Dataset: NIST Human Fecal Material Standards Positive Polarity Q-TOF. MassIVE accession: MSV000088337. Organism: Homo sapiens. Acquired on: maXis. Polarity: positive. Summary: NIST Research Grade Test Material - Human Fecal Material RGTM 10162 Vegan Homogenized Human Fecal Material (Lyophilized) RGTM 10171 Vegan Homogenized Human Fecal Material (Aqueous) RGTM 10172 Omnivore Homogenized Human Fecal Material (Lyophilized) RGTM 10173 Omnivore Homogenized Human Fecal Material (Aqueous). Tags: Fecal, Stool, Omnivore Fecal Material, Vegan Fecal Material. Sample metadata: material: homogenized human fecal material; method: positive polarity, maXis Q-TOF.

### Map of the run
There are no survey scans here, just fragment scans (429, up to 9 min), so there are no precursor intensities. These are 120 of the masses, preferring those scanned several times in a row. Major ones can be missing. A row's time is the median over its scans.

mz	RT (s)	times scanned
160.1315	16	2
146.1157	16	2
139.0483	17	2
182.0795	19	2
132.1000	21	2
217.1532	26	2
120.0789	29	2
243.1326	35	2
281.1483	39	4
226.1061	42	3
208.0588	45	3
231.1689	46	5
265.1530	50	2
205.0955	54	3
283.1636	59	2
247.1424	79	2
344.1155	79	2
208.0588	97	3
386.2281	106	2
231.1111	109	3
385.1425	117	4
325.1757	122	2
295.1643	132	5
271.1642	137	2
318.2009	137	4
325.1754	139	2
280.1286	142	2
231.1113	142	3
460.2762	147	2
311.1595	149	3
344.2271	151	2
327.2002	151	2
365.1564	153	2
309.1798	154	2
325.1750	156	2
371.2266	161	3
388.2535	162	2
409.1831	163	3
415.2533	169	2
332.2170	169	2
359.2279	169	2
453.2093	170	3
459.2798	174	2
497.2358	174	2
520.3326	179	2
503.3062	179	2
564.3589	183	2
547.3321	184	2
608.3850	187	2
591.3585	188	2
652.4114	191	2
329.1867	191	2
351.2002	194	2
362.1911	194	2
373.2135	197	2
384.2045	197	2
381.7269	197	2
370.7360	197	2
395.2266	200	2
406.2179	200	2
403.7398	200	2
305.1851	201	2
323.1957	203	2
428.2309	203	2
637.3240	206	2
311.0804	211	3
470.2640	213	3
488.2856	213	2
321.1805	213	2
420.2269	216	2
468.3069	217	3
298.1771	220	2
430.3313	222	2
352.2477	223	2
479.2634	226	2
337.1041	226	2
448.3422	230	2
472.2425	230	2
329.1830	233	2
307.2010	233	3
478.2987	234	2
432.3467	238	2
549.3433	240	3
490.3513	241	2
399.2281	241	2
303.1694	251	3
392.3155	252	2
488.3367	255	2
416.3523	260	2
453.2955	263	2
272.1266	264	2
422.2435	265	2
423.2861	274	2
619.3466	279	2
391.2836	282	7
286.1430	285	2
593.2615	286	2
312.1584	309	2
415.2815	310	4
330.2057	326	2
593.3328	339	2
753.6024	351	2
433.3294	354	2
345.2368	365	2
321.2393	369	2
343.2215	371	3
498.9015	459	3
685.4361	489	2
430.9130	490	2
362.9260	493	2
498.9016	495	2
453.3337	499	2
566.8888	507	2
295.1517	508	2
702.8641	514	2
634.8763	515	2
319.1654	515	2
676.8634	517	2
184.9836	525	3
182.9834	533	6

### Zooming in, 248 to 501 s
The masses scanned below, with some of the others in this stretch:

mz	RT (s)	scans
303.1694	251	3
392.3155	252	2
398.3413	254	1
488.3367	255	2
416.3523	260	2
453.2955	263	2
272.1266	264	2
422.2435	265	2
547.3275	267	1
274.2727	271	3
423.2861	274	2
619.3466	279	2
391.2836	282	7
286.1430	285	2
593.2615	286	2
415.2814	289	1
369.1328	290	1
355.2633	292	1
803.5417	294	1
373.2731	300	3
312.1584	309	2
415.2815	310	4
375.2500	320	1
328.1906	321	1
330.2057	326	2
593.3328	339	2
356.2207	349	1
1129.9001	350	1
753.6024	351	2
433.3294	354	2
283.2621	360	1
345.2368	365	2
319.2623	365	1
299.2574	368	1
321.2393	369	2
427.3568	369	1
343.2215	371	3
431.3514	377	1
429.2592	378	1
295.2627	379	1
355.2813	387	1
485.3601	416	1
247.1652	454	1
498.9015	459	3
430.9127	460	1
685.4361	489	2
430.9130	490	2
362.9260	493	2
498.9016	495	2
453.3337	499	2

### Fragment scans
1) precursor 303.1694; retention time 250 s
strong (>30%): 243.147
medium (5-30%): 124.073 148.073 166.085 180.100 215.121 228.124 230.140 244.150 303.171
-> [M+H]+ of C17H22N2O3; a weak lead is CCC1=C(C)C(=O)NC1=Cc1[nH]c(C)c(CCC(=O)O)c1C or something close to it. Class: Tetrapyrroles and derivatives.
Candidates for C17H22N2O3 [M+H]+, with the chance of each: CCC1=C(C)C(=O)NC1=Cc1[nH]c(C)c(CCC(=O)O)c1C (0.29); CCC1=C(CC)C(=Cc2[nH]cc(CCC(=O)O)c2C)NC1=O (0.05); CCC1=C(C)C(=O)NC1=Cc1cc(C)c(CCCC(=O)O)[nH]1 (0.04); other (0.62)
Fragment ions: 124.073: C7H10NO+; 148.073: C9H10NO+; 166.085: C9H12NO2+; 180.100: C10H14NO2+; 243.147: C15H19N2O+ (loss of C2H4O2)

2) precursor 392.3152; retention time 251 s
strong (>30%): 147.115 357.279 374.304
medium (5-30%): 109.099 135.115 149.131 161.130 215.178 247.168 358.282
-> Ion C24H42NO3+, likely [M+H]+ of C24H41NO3; structure open. Class: Steroids and steroid derivatives. This scan alone may not settle the call.
Candidates for C24H41NO3 [M+H]+, with the chance of each: CC(CCC(=O)O)C1CCC2C3C(O)CC4CC(N)CCC4(C)C3CCC12C (0.11); CC(CCC(=O)O)C1CCC2C3CCC4CC(N)CCC4(C)C3CC(O)C12C (0.07); other (0.82)
Fragment ions: 109.099: C8H13+; 135.115: C10H15+; 147.115: C11H15+; 149.131: C11H17+; 161.130: C12H17+; 215.178: C16H23+; 247.168: C16H23O2+; 357.279: C24H37O2+ (loss of H2O + NH3); 374.304: C24H40NO2+ (loss of H2O)

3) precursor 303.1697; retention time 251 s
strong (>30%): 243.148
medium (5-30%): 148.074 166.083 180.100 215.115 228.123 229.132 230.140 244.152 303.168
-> [M+H]+ of C17H22N2O3; a weak lead is CCC1=C(C)C(=O)NC1=Cc1[nH]c(C)c(CCC(=O)O)c1C or something close to it. Class: Tetrapyrroles and derivatives.
Candidates for C17H22N2O3 [M+H]+, with the chance of each: CCC1=C(C)C(=O)NC1=Cc1[nH]c(C)c(CCC(=O)O)c1C (0.20); CCC1=C(CC)C(=Cc2[nH]cc(CCC(=O)O)c2C)NC1=O (0.04); CCC1=C(C)C(=O)NC1=Cc1cc(C)c(CCCC(=O)O)[nH]1 (0.03); other (0.73)
Fragment ions: 148.074: C9H10NO+; 166.083: C9H12NO2+; 180.100: C10H14NO2+; 215.115: C13H15N2O+ (loss of C4H8O2); 229.132: C14H17N2O+ (loss of C3H6O2); 243.148: C15H19N2O+ (loss of C2H4O2); 303.168: precursor

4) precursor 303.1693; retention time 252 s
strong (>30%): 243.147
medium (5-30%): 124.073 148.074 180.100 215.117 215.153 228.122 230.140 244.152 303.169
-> [M+H]+ of C17H22N2O3; a weak lead is CCC1=C(C)C(=O)NC1=Cc1[nH]c(C)c(CCC(=O)O)c1C or something close to it. Class: Tetrapyrroles and derivatives.
Candidates for C17H22N2O3 [M+H]+, with the chance of each: CCC1=C(C)C(=O)NC1=Cc1[nH]c(C)c(CCC(=O)O)c1C (0.20); CCC1=C(CC)C(=Cc2[nH]cc(CCC(=O)O)c2C)NC1=O (0.04); CCC1=C(C)C(=O)NC1=Cc1cc(C)c(CCCC(=O)O)[nH]1 (0.03); other (0.73)
Fragment ions: 124.073: C7H10NO+; 148.074: C9H10NO+; 180.100: C10H14NO2+; 215.117: C13H15N2O+ (loss of C4H8O2); 215.153: C14H19N2+ (loss of C3H4O3); 243.147: C15H19N2O+ (loss of C2H4O2); 303.169: precursor

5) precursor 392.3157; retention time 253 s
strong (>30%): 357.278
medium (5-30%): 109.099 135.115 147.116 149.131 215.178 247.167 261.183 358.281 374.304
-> Ion C24H42NO3+, likely [M+H]+ of C24H41NO3; structure open. Class: Steroids and steroid derivatives. This scan alone may not settle the call.
Candidates for C24H41NO3 [M+H]+, with the chance of each: CC(CCC(=O)O)C1CCC2C3C(O)CC4CC(N)CCC4(C)C3CCC12C (0.11); CC(CCC(=O)O)C1CCC2C3CCC4CC(N)CCC4(C)C3CC(O)C12C (0.07); other (0.82)
Fragment ions: 109.099: C8H13+; 135.115: C10H15+; 147.116: C11H15+; 149.131: C11H17+; 215.178: C16H23+; 247.167: C16H23O2+; 261.183: C17H25O2+; 357.278: C24H37O2+ (loss of H2O + NH3); 374.304: C24H40NO2+ (loss of H2O)

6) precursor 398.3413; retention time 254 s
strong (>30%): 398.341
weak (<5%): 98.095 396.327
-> [M+H]+ of C27H43NO; a weak lead is Solanidine, CC1CCC2C(C)C3C(CC4C5CC=C6CC(O)CCC6(C)C5CCC43C)N2C1 or something close to it. This scan alone may not settle the call.
Candidates for C27H43NO [M+H]+, with the chance of each: Solanidine, CC1CCC2C(C)C3C(CC4C5CC=C6CC(O)CCC6(C)C5CCC43C)N2C1 (0.41); CC1CCC2C(C)C3CCC4C(CC5C4CCC4CC(=O)CCC45C)C3CN2C1 (in silico) (0.06); CC1CCC2C(C)C3CCC4C5CC=C6CC(O)CCC6(C)C5CCC34CN2C1 (0.03); other (0.50)
Fragment ions: 98.095: C6H12N+; 398.341: precursor

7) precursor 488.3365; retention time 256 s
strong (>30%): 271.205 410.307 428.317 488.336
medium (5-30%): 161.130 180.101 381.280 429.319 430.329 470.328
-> Ion C29H46NO5+, likely [M+H]+ of C29H45NO5; structure open.

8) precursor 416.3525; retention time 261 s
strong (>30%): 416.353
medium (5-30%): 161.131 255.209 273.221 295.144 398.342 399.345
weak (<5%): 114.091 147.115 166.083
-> Tentatively Tomatidine, CC1CCC2(NC1)OC1CC3C4CCC5CC(O)CCC5(C)C4CCC3(C)C1C2C (C27H45NO2, [M+H]+). Class: Steroids and steroid derivatives.
Candidates for C27H45NO2 [M+H]+, with the chance of each: Tomatidine, CC1CCC2(NC1)OC1CC3C4CCC5CC(O)CCC5(C)C4CCC3(C)C1C2C (0.62); CC1=C(CCC(C)CN)OC2CC3C4CCC5CC(O)CCC5(C)C4CCC3(C)C12 (0.08); other (0.30)
Fragment ions: 114.091: C6H12NO+; 147.115: C11H15+; 161.131: C12H17+; 166.083: C9H12NO2+; 255.209: C19H27+; 273.221: C19H29O+; 398.342: C27H44NO+ (loss of H2O)

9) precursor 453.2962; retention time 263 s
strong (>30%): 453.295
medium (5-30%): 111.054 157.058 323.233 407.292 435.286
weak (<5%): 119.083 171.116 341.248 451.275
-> Neutral losses: H2O to 435.286.

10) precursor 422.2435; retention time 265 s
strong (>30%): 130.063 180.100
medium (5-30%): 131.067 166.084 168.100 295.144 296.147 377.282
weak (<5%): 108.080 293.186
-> Best ion formula, uncertain: C25H32N3O3+.
Fragment ions: 108.080: C7H10N+; 130.063: C9H8N+; 166.084: C9H12NO2+; 168.100: C9H14NO2+; 180.100: C10H14NO2+

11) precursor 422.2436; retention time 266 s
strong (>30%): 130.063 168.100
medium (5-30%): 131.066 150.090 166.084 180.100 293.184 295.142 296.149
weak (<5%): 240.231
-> Ion C25H32N3O3+, likely [M+H]+ of C25H31N3O3; structure open.
Fragment ions: 130.063: C9H8N+; 150.090: C9H12NO+; 166.084: C9H12NO2+; 168.100: C9H14NO2+; 180.100: C10H14NO2+

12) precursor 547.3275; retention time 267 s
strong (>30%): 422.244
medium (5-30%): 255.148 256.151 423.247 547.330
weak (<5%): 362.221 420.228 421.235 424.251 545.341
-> Ion C32H43N4O4+, likely [M+H]+ of C32H42N4O4; structure open. Class: Tetrapyrroles and derivatives.
Fragment ions: 255.148: C16H19N2O+

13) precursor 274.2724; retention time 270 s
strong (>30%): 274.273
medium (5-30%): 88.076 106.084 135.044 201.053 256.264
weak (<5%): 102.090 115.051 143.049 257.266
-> Composition C16H36NO2+; not identified further.

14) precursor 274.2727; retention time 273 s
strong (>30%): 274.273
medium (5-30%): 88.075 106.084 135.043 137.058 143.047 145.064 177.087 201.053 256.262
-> Composition C16H36NO2+; not identified further.

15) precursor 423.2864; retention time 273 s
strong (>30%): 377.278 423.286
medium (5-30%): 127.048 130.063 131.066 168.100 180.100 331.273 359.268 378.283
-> Ion C23H39N2O5+, likely [M+H]+ of C23H38N2O5; structure open.
Fragment ions: 127.048: C5H7N2O2+; 130.063: C9H8N+; 168.100: C9H14NO2+; 180.100: C10H14NO2+; 331.273: C21H35N2O+ (loss of C2H4O4); 359.268: C22H35N2O2+ (loss of CH2O2 + H2O); 377.278: C22H37N2O3+ (loss of CH2O2); 423.286: precursor

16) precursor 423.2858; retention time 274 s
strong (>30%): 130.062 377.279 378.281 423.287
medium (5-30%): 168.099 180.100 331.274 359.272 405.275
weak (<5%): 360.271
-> Neutral losses: CH2O2 to 377.279. Ranked ion formulas (unconfirmed): C23H39N2O5+, score 0.64. If right, neutral C23H38N2O5, [M+H]+. Under C23H39N2O5+: assigned product ions: 377.279 C22H37N2O3+, 331.274 C21H35N2O+, 180.100 C10H14NO2+, 168.099 C9H14NO2+, 130.062 C9H8N+.

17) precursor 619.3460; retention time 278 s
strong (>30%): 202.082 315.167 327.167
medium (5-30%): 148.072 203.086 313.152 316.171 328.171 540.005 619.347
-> [M+Na]+ of C33H48N4O6, probably Stercobilinogen, CCC1C(=O)NC(Cc2[nH]c(Cc3[nH]c(CC4NC(=O)C(C)C4CC)c(C)c3CCC(=O)O)c(CCC(=O)O)c2C)C1C.
Candidates for C33H48N4O6 [M+Na]+, with the chance of each: Stercobilinogen, CCC1C(=O)NC(Cc2[nH]c(Cc3[nH]c(CC4NC(=O)C(C)C4CC)c(C)c3CCC(=O)O)c(CCC(=O)O)c2C)C1C (0.71); other (0.29)

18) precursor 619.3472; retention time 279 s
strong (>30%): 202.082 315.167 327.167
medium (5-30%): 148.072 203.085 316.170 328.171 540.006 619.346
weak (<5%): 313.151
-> [M+Na]+ of C33H48N4O6, probably Stercobilinogen, CCC1C(=O)NC(Cc2[nH]c(Cc3[nH]c(CC4NC(=O)C(C)C4CC)c(C)c3CCC(=O)O)c(CCC(=O)O)c2C)C1C.
Candidates for C33H48N4O6 [M+Na]+, with the chance of each: Stercobilinogen, CCC1C(=O)NC(Cc2[nH]c(Cc3[nH]c(CC4NC(=O)C(C)C4CC)c(C)c3CCC(=O)O)c(CCC(=O)O)c2C)C1C (0.71); other (0.29)

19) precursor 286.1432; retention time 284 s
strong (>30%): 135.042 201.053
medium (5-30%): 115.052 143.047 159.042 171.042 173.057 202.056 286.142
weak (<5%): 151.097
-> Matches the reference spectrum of Piperine. Formula C17H19NO3, ion [M+H]+, structure O=C(C=CC=Cc1ccc2c(c1)OCO2)N1CCCCC1. Belongs to Alkaloids and derivatives.
Fragment ions: 115.052: C9H7+; 135.042: C8H7O2+; 143.047: C10H7O+; 159.042: C10H7O2+; 171.042: C11H7O2+; 173.057: C11H9O2+ (piece *C=CC=Cc1ccc2c(c1)OCO2); 201.053: C12H9O3+ (piece *C(=O)C=CC=Cc1ccc2c(c1)OCO2); 286.142: precursor

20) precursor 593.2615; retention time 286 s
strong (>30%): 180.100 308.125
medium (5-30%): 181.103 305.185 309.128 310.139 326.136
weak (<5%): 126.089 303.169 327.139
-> Elutes with scan 19, and the two masses fit one molecule, C17H19NO3, as [M+H]+ there and [2M+Na]+ here. [2M+Na]+ of C17H19NO3, probably Piperine, O=C(C=CC=Cc1ccc2c(c1)OCO2)N1CCCCC1. Class: Benzodioxoles. Another ion of the same compound would help confirm this.
Fragment ions: 180.100: C10H14NO2+

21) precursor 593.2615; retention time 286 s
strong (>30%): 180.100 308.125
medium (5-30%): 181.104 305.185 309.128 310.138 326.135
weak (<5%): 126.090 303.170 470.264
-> Appears at about the same time as scan 19, and together they fit one molecule, C17H19NO3, as [M+H]+ there and [2M+Na]+ here. [2M+Na]+ of C17H19NO3, probably Piperine, O=C(C=CC=Cc1ccc2c(c1)OCO2)N1CCCCC1. Class: Benzodioxoles. Another ion of the same compound would help confirm this.
Fragment ions: 180.100: C10H14NO2+

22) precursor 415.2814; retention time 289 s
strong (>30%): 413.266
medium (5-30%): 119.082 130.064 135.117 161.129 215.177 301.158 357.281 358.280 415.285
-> Composition C24H40NaO4+; not identified further.

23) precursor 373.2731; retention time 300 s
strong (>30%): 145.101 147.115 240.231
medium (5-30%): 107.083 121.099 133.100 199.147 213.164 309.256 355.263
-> Composition C24H37O3+; not identified further. Class: Steroids and steroid derivatives.
Candidates, with the chance of each: 12-Ketolithocholic acid, CC(CCC(=O)O)C1CCC2C3CCC4CC(O)CCC4(C)C3CC(=O)C12C as [M+H-H2O]+ (0.08); CC(CCC(=O)O)C1CCC2C3CCC4CC=CCC4(C)C3CC(=O)C12C as [M+H]+ (in silico) (0.03); other (0.89)
Fragment ions: 107.083: C8H11+; 121.099: C9H13+; 133.100: C10H13+; 145.101: C11H13+; 147.115: C11H15+; 199.147: C15H19+; 213.164: C16H21+; 309.256: C23H33+ (loss of CH2O2 + H2O); 355.263: C24H35O2+ (loss of H2O)

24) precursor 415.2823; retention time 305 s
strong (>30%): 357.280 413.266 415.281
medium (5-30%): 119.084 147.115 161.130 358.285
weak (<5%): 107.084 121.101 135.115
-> Composition C24H40NaO4+; not identified further.

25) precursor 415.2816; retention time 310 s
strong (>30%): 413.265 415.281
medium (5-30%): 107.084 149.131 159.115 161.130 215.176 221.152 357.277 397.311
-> Composition C24H40NaO4+; not identified further. Class: Steroids and steroid derivatives.
Fragment ions: 149.131: C11H17+; 159.115: C12H15+; 221.152: C14H21O2+; 357.277: C24H37O2+; 415.281: precursor

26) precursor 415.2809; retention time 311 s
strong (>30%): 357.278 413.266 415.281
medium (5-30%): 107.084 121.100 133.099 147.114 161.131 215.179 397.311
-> Composition C24H40NaO4+; not identified further. Class: Steroids and steroid derivatives.
Fragment ions: 121.100: C9H13+; 133.099: C10H13+; 161.131: C12H17+; 215.179: C16H23+; 357.278: C24H37O2+; 415.281: precursor

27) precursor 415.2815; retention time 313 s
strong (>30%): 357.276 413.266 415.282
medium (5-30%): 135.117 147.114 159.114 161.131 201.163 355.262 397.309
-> Composition C24H40NaO4+; not identified further. Class: Steroids and steroid derivatives.
Fragment ions: 135.117: C10H15+; 161.131: C12H17+; 201.163: C15H21+; 355.262: C24H35O2+; 415.282: precursor

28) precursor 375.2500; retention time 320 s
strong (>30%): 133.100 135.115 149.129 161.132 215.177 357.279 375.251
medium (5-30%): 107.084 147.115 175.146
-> Best ion formula, uncertain: C23H35O4+.
Fragment ions: 107.084: C8H11+; 133.100: C10H13+; 135.115: C10H15+; 147.115: C11H15+; 149.129: C11H17+; 161.132: C12H17+; 175.146: C13H19+; 215.177: C16H23+; 375.251: precursor

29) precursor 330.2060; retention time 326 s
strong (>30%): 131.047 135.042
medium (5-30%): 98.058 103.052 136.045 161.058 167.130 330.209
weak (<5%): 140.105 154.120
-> Ion C20H28NO3+, likely [M+H]+ of C20H27NO3; structure open. Class: Benzodioxoles. This scan alone may not settle the call.
Candidates for C20H27NO3 [M+H]+, with the chance of each: Piperamide-C9:1, O=C(CCCCCCC=Cc1ccc2c(c1)OCO2)N1CCCC1 (0.47); Retrofractamide C, CC(C)CNC(=O)C=CCCCCC=Cc1ccc2c(c1)OCO2 (0.14); other (0.39)
Fragment ions: 98.058: C5H8NO+; 103.052: C8H7+; 131.047: C9H7O+; 135.042: C8H7O2+; 140.105: C8H14NO+; 154.120: C9H16NO+; 161.058: C10H9O2+

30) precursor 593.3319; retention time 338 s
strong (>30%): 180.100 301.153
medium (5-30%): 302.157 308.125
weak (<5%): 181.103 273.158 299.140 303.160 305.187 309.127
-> Tentatively Urobilinogen, CCC1=C(C)C(Cc2[nH]c(Cc3[nH]c(CC4NC(=O)C(C)=C4CC)c(C)c3CCC(=O)O)c(CCC(=O)O)c2C)NC1=O (C33H44N4O6, [M+H]+). Class: Tetrapyrroles and derivatives.
Candidates for C33H44N4O6 [M+H]+, with the chance of each: Urobilinogen, CCC1=C(C)C(Cc2[nH]c(Cc3[nH]c(CC4NC(=O)C(C)=C4CC)c(C)c3CCC(=O)O)c(CCC(=O)O)c2C)NC1=O (0.60); other (0.40)
Fragment ions: 180.100: C10H14NO2+; 308.125: C19H18NO3+

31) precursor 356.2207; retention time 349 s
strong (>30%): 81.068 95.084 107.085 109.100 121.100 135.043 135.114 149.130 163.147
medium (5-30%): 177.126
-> Composition C22H30NO3+; not identified further. Class: Benzodioxoles. This scan alone may not settle the call.
Fragment ions: 81.068: C6H9+; 95.084: C7H11+; 107.085: C8H11+; 109.100: C8H13+; 121.100: C9H13+; 135.043: C8H7O2+; 135.114: C10H15+; 149.130: C11H17+; 163.147: C12H19+; 177.126: C12H17O+

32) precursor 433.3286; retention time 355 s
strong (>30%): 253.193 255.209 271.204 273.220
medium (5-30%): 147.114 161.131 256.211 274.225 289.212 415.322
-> Ion C27H45O4+, likely [M+H]+ of C27H44O4; structure open.
Fragment ions: 147.114: C11H15+; 161.131: C12H17+; 255.209: C19H27+; 271.204: C19H27O+; 273.220: C19H29O+; 289.212: C19H29O2+

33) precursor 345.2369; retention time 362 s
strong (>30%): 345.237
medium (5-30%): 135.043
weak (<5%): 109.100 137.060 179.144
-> Best ion formula, uncertain: C20H34NaO3+. Another ion of the same compound would help confirm this.
Fragment ions: 109.100: C8H13+; 135.043: C8H7O2+; 137.060: C8H9O2+; 345.237: precursor

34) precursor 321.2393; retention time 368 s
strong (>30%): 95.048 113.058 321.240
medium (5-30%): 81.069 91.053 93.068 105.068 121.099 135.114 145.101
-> Tentatively 10-Oxooctadecanoic acid, CCCCCCCCC(=O)CCCCCCCCC(=O)O (C18H34O3, [M+Na]+). Class: Fatty Acyls. Another ion of the same compound would help confirm this.
Fragment ions: 81.069: C6H9+; 91.053: C7H7+; 95.048: C6H7O+; 105.068: C8H9+; 121.099: C9H13+; 145.101: C11H13+; 321.240: precursor

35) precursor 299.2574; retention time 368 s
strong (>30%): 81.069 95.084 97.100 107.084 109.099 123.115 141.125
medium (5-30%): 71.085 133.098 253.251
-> Elutes with scan 34, and the two masses fit one molecule, C18H34O3, as [M+Na]+ there and [M+H]+ here. Tentatively 10-Oxooctadecanoic acid, CCCCCCCCC(=O)CCCCCCCCC(=O)O (C18H34O3, [M+H]+). Class: Fatty Acyls.
Candidates for C18H34O3 [M+H]+, with the chance of each: 10-Oxooctadecanoic acid, CCCCCCCCC(=O)CCCCCCCCC(=O)O (0.65); other (0.35)
Fragment ions: 71.085: C5H11+; 81.069: C6H9+; 95.084: C7H11+; 97.100: C7H13+; 107.084: C8H11+; 109.099: C8H13+; 123.115: C9H15+; 133.098: C10H13+; 141.125: C9H17O+; 253.251: C17H33O+ (loss of CH2O2)

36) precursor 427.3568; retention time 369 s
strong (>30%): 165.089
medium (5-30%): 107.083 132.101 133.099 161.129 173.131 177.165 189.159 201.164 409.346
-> Best ion formula, uncertain: C29H47O2+.
Fragment ions: 107.083: C8H11+; 133.099: C10H13+; 161.129: C12H17+; 165.089: C10H13O2+; 173.131: C13H17+; 409.346: C29H45O+ (loss of H2O)

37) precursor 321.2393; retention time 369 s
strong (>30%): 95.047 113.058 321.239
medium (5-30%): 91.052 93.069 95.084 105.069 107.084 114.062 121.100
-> Tentatively 10-Oxooctadecanoic acid, CCCCCCCCC(=O)CCCCCCCCC(=O)O (C18H34O3, [M+Na]+). Class: Fatty Acyls. Another ion of the same compound would help confirm this.
Fragment ions: 93.069: C7H9+; 105.069: C8H9+; 121.100: C9H13+; 321.239: precursor

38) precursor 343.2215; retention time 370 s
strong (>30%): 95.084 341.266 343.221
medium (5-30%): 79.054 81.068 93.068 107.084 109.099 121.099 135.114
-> Comes out with scan 34, and the two masses fit one molecule, C18H34O3, as [M+Na]+ there and [M+2Na-H]+ here. Going by this scan only: Best ion formula, uncertain: C20H32NaO3+. Another ion of the same compound would help confirm this.
Fragment ions: 79.054: C6H7+; 93.068: C7H9+; 95.084: C7H11+; 107.084: C8H11+; 343.221: precursor

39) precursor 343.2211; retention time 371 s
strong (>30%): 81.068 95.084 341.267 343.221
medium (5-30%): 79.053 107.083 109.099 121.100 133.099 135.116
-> Appears at about the same time as scan 34, and together they fit one molecule, C18H34O3, as [M+Na]+ there and [M+2Na-H]+ here. Without that clue: Best ion formula, uncertain: C20H32NaO3+. Another ion of the same compound would help confirm this.
Fragment ions: 79.053: C6H7+; 121.100: C9H13+; 135.116: C10H15+; 343.221: precursor

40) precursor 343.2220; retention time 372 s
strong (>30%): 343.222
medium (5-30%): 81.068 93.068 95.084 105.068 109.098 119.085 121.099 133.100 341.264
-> Elutes with scan 34, and together they fit one molecule, C18H34O3, as [M+Na]+ there and [M+2Na-H]+ here. From this scan alone: Best ion formula, uncertain: C20H32NaO3+. Another ion of the same compound would help confirm this.
Fragment ions: 95.084: C7H11+; 119.085: C9H11+; 121.099: C9H13+; 133.100: C10H13+; 343.222: precursor

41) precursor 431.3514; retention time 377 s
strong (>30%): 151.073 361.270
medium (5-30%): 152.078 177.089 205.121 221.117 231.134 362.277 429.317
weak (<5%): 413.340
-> Best ion formula, uncertain: C28H47O3+.
Candidates for C28H46O3 [M+H]+, with the chance of each: Cc1c(O)cc2c(c1C)OC(C)(CCCC(C)CCCC(C)CCCC(C)C)CC2=O (0.08); Cc1c(O)cc2c(c1C)OC(C)(CCCC(C)CCCC(C)CCC1OC1(C)C)CC2 (in silico) (0.07); other (0.85)
Fragment ions: 151.073: C9H11O2+; 177.089: C11H13O2+; 205.121: C13H17O2+; 221.117: C13H17O3+; 231.134: C15H19O2+; 361.270: C23H37O3+ (loss of C5H10); 413.340: C28H45O2+ (loss of H2O)

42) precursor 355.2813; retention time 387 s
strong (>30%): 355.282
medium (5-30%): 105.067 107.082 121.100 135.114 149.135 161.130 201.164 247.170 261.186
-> Best ion formula, uncertain: C21H39O4+. This scan alone may not settle the call.

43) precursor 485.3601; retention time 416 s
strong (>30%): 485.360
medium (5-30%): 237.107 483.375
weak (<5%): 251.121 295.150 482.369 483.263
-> Best ion formula, uncertain: C29H50NaO4+. Another ion of the same compound would help confirm this.

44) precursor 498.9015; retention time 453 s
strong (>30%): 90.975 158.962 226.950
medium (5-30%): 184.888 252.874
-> Likely salt cluster ion.

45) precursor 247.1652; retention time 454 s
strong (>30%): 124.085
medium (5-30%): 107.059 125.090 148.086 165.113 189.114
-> Best ion formula, uncertain: C12H19N6+.
Fragment ions: 107.059: C6H7N2+; 124.085: C6H10N3+; 148.086: C8H10N3+ (loss of C4H9N3); 165.113: C8H13N4+ (loss of C4H6N2)

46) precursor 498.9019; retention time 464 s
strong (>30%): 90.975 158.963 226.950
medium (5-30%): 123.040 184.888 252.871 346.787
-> Likely salt cluster ion.

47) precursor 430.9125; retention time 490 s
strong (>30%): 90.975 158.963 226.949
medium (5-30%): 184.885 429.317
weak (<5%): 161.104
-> Likely salt cluster ion.

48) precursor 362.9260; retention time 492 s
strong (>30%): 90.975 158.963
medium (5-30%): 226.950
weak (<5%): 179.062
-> Likely salt cluster ion.

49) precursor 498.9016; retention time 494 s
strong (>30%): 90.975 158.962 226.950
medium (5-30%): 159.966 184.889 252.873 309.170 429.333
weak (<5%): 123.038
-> Likely salt cluster ion.

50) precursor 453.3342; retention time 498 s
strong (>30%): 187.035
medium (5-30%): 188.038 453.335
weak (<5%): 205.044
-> Best ion formula, uncertain: C28H46NaO3+.
Candidates for C28H46O3 [M+Na]+, with the chance of each: Cc1c(O)cc2c(c1C=O)OC(C)(CCCC(C)CCCC(C)CCCC(C)C)CC2 (0.11); Cc1cc(O)c(C=O)c2c1OC(C)(CCCC(C)CCCC(C)CCCC(C)C)CC2 (0.10); CC(=O)c1c(O)ccc2c1OC(C)(CCCC(C)CCCC(C)CCCC(C)C)CC2 (0.06); CC(=O)c1cc2c(cc1O)OC(C)(CCCC(C)CCCC(C)CCCC(C)C)CC2 (0.04); other (0.69)
Fragment ions: 187.035: C9H8NaO3+

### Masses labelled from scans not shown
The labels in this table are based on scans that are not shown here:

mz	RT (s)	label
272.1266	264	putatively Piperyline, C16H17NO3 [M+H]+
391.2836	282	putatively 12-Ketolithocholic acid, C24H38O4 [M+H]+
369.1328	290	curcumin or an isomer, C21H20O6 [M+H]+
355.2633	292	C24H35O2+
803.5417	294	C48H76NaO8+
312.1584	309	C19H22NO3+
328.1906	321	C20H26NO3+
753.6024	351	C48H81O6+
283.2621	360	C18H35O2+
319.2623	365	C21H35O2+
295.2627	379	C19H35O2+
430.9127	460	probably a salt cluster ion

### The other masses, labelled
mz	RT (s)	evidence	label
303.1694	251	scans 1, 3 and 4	tentatively CCC1=C(C)C(=O)NC1=Cc1[nH]c(C)c(CCC(=O)O)c1C or an isomer, C17H22N2O3 [M+H]+
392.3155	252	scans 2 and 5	probably C24H41NO3 [M+H]+
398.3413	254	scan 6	tentatively Solanidine or an isomer, C27H43NO [M+H]+
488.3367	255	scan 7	probably C29H45NO5 [M+H]+
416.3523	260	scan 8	tentatively Tomatidine, C27H45NO2 [M+H]+
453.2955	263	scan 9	unknown
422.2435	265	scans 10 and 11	probably C25H31N3O3 [M+H]+
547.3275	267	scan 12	probably C32H42N4O4 [M+H]+
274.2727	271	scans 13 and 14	probably C16H36NO2+
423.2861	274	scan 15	probably C23H38N2O5 [M+H]+
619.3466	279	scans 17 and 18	likely Stercobilinogen, C33H48N4O6 [M+Na]+
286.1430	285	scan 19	putatively Piperine, C17H19NO3 [M+H]+
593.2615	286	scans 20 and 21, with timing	probably [2M+Na]+ of the molecule that gives 286.1430 (putatively Piperine)
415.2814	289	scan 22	probably C24H40NaO4+
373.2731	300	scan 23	C24H37O3+
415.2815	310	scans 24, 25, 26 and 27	probably C24H40NaO4+
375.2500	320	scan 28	tentatively C23H35O4+
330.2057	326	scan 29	probably C20H27NO3 [M+H]+
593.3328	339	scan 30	tentatively Urobilinogen, C33H44N4O6 [M+H]+
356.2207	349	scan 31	probably C22H30NO3+
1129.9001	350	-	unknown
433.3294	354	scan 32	probably C27H44O4 [M+H]+
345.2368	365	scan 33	tentatively C20H34NaO3+
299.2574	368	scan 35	tentatively 10-Oxooctadecanoic acid, C18H34O3 [M+H]+
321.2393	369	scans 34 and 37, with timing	probably [M+Na]+ of the molecule that gives 299.2574 (tentatively 10-Oxooctadecanoic acid)
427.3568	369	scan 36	tentatively C29H47O2+
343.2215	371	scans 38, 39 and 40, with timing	tentatively C20H32NaO3+, though it may just be [M+2Na-H]+ of the molecule that gives 299.2574 (tentatively 10-Oxooctadecanoic acid)
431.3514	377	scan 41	tentatively C28H47O3+
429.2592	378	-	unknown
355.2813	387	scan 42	tentatively C21H39O4+
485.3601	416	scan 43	tentatively C29H50NaO4+
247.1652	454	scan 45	tentatively C12H19N6+
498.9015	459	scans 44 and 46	probably a salt cluster ion
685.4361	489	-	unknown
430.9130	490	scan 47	probably a salt cluster ion
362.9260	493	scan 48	probably a salt cluster ion
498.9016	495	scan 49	probably a salt cluster ion
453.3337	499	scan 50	tentatively C28H46NaO3+

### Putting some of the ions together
- At 285 s, 2 masses probably come from one molecule, putatively Piperine (C17H19NO3): 286.1430 [M+H]+ and 593.2615 [2M+Na]+.
- At 368 s, 2 masses probably come from one molecule, tentatively 10-Oxooctadecanoic acid (C18H34O3): 299.2574 [M+H]+ and 321.2393 [M+Na]+.